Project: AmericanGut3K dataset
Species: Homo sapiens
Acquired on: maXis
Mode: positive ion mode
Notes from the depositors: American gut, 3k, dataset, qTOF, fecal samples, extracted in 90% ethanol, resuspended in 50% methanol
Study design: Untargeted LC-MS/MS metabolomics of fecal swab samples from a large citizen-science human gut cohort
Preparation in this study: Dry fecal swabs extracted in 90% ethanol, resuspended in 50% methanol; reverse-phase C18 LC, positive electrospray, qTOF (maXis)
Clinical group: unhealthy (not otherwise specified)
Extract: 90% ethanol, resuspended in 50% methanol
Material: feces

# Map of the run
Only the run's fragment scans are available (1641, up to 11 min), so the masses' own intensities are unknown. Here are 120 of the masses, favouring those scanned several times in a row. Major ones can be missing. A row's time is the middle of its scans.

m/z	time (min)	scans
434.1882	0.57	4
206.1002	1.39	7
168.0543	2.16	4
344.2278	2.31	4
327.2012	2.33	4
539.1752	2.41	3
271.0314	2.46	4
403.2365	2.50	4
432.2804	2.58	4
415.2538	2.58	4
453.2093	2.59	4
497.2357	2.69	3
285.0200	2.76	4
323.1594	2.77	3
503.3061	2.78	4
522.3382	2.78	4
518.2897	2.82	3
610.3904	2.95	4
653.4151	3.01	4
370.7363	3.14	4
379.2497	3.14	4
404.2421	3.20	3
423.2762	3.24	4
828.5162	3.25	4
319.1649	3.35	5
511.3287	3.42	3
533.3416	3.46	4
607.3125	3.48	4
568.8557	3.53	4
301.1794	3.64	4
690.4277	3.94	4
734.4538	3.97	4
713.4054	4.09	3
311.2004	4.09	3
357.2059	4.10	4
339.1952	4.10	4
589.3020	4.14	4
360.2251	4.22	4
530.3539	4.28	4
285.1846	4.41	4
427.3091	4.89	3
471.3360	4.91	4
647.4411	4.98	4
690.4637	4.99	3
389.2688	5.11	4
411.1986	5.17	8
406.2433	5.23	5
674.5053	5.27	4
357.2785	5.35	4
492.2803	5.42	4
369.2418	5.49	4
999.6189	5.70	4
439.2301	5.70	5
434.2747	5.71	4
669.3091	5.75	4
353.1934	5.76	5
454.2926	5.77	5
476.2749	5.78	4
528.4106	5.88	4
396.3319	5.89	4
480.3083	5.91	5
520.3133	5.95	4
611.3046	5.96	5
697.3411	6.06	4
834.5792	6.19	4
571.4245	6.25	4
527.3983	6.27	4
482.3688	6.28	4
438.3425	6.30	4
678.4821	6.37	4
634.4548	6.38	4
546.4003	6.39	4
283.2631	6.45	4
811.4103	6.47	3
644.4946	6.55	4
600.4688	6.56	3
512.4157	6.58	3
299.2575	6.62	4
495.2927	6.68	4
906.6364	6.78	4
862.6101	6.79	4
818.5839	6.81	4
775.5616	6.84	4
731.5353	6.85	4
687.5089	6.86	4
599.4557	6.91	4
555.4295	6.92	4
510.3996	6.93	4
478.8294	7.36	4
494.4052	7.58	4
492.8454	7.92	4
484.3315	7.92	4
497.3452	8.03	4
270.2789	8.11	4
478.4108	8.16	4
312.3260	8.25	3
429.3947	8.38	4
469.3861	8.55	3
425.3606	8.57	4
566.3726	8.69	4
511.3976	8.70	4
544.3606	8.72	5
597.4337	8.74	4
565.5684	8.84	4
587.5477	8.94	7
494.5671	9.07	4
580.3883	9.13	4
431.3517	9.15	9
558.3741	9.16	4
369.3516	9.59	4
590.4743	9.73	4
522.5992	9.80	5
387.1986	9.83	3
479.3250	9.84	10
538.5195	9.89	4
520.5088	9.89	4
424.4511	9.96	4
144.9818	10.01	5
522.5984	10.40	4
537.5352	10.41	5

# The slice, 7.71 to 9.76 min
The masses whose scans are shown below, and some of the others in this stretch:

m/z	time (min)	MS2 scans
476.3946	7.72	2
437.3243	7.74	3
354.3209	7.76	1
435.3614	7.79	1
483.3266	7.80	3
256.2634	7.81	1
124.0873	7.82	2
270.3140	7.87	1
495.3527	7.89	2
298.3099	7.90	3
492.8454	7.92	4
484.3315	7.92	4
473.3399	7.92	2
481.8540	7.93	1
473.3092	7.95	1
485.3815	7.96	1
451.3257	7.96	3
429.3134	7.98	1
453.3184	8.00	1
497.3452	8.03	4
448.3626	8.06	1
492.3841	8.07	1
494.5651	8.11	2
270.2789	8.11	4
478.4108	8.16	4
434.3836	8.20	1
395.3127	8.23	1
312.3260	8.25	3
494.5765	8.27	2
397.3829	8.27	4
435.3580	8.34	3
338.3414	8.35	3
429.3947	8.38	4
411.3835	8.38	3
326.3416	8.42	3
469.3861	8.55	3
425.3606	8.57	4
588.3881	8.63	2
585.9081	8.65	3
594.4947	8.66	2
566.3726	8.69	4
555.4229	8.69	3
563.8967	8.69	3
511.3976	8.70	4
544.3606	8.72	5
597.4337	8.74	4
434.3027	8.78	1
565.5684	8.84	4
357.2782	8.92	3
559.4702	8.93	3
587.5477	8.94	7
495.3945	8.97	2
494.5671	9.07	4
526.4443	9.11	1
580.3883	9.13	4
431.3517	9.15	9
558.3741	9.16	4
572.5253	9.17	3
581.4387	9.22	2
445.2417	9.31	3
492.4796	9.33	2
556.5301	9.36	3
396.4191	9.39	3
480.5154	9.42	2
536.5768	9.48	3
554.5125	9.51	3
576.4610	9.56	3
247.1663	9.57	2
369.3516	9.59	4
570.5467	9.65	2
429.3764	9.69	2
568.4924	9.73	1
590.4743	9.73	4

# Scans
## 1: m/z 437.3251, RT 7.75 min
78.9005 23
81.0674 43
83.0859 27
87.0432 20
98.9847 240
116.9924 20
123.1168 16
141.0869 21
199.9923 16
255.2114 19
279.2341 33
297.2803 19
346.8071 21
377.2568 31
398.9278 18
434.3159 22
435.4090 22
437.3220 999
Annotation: Fragments with one fitting formula: 123.1168 C9H15+, 87.0432 C4H7O2+, 83.0859 C6H11+. No confident formula. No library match.

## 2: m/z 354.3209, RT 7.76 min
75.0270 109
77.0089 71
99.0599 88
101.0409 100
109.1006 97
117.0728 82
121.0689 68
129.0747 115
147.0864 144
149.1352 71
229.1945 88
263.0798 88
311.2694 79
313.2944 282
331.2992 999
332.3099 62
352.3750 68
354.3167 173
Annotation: Fragments with one fitting formula: 109.1006 C8H13+. No confident formula. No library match.

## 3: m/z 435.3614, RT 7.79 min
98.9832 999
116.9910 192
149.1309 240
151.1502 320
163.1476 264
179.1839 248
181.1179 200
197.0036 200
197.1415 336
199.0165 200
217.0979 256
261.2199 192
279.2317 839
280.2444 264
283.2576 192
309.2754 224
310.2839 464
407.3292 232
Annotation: The ion is C24H52O4P+. This scan alone may not settle the call. Some main peaks are unassigned, so the spectrum may be mixed.

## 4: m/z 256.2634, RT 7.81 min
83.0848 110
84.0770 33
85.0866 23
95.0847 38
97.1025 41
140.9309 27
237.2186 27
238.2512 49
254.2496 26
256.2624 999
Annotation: C16H34NO+; most likely C16H33NO as [M+H]+. No structure assigned. This scan alone may not settle the call. Confidence 0.73.
Peak assignments:
- 83.0848: C6H11+
- 95.0847: C7H11+
- 238.2512: C16H32N+ (loss of H2O)
- 256.2624: C16H34NO+ (precursor)

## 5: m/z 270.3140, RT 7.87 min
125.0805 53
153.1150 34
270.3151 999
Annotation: Best ion formula, uncertain: C18H40N+. This scan alone may not settle the call.

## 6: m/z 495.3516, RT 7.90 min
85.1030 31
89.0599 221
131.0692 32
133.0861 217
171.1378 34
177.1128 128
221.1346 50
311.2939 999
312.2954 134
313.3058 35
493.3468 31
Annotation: Fragments with one fitting formula: 89.0599 C4H9O2+. No confident formula. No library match.

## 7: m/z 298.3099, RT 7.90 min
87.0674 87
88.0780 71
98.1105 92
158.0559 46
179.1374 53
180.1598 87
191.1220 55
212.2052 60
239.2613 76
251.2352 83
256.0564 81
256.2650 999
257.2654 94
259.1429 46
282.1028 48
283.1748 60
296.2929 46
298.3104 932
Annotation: The ion is C19H40NO+.

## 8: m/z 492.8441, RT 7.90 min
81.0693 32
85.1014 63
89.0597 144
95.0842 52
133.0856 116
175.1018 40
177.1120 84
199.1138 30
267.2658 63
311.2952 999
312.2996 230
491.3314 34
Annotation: Fragments with one fitting formula: 89.0597 C4H9O2+, 85.1014 C6H13+. No confident formula. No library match.

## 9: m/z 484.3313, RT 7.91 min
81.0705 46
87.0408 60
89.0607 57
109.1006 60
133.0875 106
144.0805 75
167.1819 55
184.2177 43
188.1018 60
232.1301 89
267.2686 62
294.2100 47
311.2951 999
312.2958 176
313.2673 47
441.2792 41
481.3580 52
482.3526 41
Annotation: Fragments with one fitting formula: 144.0805 C10H10N+, 109.1006 C8H13+. No confident formula. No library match.

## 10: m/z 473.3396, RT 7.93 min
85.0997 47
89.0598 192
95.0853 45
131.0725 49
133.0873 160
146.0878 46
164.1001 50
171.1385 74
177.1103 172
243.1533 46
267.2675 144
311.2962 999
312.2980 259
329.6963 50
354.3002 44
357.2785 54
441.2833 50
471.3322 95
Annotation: Best ion formula, uncertain: C28H45N2O4+. This scan alone may not settle the call.

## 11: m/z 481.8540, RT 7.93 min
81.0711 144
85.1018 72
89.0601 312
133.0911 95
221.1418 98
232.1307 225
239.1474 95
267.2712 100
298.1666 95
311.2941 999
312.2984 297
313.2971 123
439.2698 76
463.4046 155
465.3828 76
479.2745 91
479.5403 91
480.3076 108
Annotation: Fragments with one fitting formula: 89.0601 C4H9O2+, 85.1018 C6H13+. No confident formula. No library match.

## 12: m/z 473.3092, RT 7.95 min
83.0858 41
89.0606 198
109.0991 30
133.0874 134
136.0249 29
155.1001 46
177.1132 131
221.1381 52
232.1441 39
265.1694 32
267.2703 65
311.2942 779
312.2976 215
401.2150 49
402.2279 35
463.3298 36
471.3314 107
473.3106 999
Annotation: Best ion formula, uncertain: C25H45O8+. This scan alone may not settle the call.

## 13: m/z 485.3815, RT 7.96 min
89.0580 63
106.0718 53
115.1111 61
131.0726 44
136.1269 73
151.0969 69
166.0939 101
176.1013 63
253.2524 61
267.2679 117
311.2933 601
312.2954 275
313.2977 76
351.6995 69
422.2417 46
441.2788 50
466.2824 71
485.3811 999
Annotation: Best ion formula, uncertain: C28H53O6+. This scan alone may not settle the call. Confidence 0.78.
Chance of each structure for C28H52O6 [M+H]+:
- C=C(C)C(=O)OCCOCCOCCOC(=O)CCCCCCCCCCCCCCCCC: 0.20
- other: 0.80
Peak assignments:
- 115.1111: C7H15O+
- 151.0969: C6H15O4+
- 253.2524: C17H33O+
- 267.2679: C18H35O+
- 311.2933: C20H39O2+
- 485.3811: C28H53O6+ (precursor)

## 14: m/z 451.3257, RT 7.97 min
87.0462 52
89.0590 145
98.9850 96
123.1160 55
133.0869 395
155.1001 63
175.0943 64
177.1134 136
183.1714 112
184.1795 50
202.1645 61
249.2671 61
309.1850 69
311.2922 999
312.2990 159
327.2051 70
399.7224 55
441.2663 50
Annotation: Fragments with one fitting formula: 123.1160 C9H15+, 89.0590 C4H9O2+. No confident formula. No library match.

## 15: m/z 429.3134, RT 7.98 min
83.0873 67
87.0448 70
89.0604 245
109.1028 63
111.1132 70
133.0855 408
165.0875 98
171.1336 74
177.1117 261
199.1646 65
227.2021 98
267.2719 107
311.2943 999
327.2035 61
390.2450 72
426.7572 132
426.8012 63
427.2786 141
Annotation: Fragments with one fitting formula: 89.0604 C4H9O2+, 87.0448 C4H7O2+. No confident formula. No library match.

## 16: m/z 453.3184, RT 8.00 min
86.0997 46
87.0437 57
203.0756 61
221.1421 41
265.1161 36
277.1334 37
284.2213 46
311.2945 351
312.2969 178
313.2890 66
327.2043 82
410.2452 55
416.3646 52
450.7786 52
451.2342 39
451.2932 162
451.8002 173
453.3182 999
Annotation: Best ion formula, uncertain: C26H45O6+. This scan alone may not settle the call.

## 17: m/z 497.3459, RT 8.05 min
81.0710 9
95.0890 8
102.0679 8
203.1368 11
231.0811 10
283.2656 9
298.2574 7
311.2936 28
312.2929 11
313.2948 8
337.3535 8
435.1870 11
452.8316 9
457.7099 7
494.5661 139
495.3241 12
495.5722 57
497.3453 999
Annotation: Best ion formula, uncertain: C28H49O7+. This scan alone may not settle the call.

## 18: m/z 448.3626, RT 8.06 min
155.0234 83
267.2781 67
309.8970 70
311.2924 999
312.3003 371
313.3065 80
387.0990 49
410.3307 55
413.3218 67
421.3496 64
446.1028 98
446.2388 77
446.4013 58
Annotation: Tentatively Sorbitan stearate, CCCCCCCCCCCCCCCCCC(=O)OCC(O)C1OCC(O)C1O or a related isomer (C24H46O6, [M+NH4]+). Confidence 0.65.
Chance of each structure for C24H46O6 [M+NH4]+:
- Sorbitan stearate, CCCCCCCCCCCCCCCCCC(=O)OCC(O)C1OCC(O)C1O: 0.43
- other: 0.57
Peak assignments:
- 311.2924: C20H39O2+
- 421.3496: C23H49O6+ (loss of HCN)

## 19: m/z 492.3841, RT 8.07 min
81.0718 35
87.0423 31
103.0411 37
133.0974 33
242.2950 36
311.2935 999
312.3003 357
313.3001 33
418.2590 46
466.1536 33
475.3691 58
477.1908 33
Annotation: Ranked ion formulas (unconfirmed): C33H50NO2+ 0.61. If right, neutral C33H49NO2, [M+H]+. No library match.

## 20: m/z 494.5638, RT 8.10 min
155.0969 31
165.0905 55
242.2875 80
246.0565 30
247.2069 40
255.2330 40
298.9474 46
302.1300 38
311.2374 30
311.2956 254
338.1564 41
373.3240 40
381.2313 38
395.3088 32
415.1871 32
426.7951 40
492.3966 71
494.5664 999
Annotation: Best ion formula, uncertain: C34H72N+. This scan alone may not settle the call.

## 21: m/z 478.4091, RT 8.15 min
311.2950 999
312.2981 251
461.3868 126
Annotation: The ion is C26H56NO6+. Some main peaks are unassigned, so the spectrum may be mixed.

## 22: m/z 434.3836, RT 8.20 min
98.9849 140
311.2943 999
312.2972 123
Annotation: The ion is C24H52NO5+. Some main peaks are unassigned, so the spectrum may be mixed.

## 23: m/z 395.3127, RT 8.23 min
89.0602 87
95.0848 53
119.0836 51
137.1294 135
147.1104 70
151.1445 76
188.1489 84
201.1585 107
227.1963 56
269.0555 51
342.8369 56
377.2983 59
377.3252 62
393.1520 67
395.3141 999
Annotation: Best ion formula, uncertain: C22H44NaO4+.

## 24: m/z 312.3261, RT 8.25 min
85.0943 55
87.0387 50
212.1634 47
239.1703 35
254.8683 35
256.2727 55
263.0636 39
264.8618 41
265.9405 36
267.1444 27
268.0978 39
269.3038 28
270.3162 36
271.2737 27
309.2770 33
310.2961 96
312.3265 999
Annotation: The ion is C20H42NO+. This scan alone may not settle the call.

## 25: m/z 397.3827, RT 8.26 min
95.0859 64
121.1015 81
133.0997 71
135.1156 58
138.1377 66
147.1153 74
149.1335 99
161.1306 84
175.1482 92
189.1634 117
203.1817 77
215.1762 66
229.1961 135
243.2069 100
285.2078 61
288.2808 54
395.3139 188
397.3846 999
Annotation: Best ion formula, uncertain: C29H49+.

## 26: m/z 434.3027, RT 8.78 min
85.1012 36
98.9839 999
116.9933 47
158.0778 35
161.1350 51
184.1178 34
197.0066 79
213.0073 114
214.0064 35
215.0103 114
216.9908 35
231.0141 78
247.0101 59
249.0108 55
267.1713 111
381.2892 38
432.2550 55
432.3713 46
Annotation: Best ion formula, uncertain: C22H45NO5P+. Confidence 0.58.
Peak assignments:
- 98.9839: H4O4P+
- 267.1713: C12H28O4P+

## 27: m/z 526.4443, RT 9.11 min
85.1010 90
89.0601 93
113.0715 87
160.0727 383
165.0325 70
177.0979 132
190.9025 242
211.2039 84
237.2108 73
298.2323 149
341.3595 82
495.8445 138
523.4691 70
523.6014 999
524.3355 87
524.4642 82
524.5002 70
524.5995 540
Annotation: Fragments with one fitting formula: 113.0715 C5H9N2O+, 89.0601 C4H9O2+, 85.1010 C6H13+. No confident formula. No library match.

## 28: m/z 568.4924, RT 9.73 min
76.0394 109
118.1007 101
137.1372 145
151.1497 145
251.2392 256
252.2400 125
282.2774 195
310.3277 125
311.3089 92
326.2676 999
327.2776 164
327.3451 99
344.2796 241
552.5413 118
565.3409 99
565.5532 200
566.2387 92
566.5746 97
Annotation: The ion is C34H66NO5+. Confidence 0.91.
Chance of each structure for C34H65NO5 [M+H]+:
- CC(C)CCCCCCCCCCCC(=O)OC(CCCCCCCCCCCC(C)C)CC(=O)NCC(=O)O: 0.18
- CCCCCCCCCCCCCCC(CC(=O)NCC(=O)O)OC(=O)CCCCCCCCCCCC(C)C: 0.04
- other: 0.78
Peak assignments:
- 76.0394: C2H6NO2+
- 282.2774: C18H36NO+
- 326.2676: C19H36NO3+
- 344.2796: C19H38NO4+

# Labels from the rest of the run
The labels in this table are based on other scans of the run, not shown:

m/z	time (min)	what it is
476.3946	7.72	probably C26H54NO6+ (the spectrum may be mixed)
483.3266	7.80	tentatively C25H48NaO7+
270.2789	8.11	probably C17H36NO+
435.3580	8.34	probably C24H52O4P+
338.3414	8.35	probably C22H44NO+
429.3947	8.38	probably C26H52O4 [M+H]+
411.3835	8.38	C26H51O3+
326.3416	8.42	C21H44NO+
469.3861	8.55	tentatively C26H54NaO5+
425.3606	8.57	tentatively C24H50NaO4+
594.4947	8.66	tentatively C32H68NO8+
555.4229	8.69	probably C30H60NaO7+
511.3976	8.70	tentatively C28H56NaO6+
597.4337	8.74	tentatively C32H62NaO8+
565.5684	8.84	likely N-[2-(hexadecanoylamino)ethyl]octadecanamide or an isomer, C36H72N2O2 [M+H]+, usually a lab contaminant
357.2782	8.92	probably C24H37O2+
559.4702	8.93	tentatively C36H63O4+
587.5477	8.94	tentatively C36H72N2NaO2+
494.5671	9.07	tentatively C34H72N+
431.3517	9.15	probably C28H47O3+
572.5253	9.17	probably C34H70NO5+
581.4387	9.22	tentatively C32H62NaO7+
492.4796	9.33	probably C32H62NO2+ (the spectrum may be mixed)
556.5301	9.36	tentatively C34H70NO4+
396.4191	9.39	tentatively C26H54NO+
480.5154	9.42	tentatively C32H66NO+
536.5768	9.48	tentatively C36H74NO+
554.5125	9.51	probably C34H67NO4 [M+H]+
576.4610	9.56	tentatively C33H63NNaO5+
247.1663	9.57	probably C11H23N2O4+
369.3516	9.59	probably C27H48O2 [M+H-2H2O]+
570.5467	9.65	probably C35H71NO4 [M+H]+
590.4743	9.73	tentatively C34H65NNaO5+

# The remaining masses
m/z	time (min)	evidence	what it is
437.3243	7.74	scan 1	unknown
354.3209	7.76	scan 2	unknown
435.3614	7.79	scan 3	probably C24H52O4P+ (the spectrum may be mixed)
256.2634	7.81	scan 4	probably C16H33NO [M+H]+
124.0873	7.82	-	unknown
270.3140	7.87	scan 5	tentatively C18H40N+
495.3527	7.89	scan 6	unknown
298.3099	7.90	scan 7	probably C19H40NO+
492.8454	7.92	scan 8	unknown
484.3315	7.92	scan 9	unknown
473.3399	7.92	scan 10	tentatively C28H45N2O4+
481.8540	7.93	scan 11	unknown
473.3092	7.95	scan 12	tentatively C25H45O8+
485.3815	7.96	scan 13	tentatively C28H53O6+
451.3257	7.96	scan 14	unknown
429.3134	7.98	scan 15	unknown
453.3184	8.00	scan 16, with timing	tentatively C26H45O6+, though it may just be [M+Na]+ of the molecule that gives 448.3626 (tentatively Sorbitan stearate or an isomer), usually a lab contaminant
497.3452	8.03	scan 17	tentatively C28H49O7+
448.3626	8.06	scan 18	tentatively Sorbitan stearate or an isomer, C24H46O6 [M+NH4]+, usually a lab contaminant
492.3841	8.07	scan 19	unknown
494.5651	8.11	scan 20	tentatively C34H72N+
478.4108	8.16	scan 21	probably C26H56NO6+ (the spectrum may be mixed)
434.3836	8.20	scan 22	probably C24H52NO5+ (the spectrum may be mixed)
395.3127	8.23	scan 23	tentatively C22H44NaO4+
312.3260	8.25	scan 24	probably C20H42NO+
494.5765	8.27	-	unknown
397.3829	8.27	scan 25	tentatively C29H49+
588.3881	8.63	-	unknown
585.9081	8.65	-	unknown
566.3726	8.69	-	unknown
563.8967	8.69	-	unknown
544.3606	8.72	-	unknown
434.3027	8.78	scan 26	tentatively C22H45NO5P+
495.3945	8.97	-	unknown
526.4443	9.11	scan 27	unknown
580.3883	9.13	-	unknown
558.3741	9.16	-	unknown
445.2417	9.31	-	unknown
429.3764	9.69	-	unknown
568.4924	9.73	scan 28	C34H66NO5+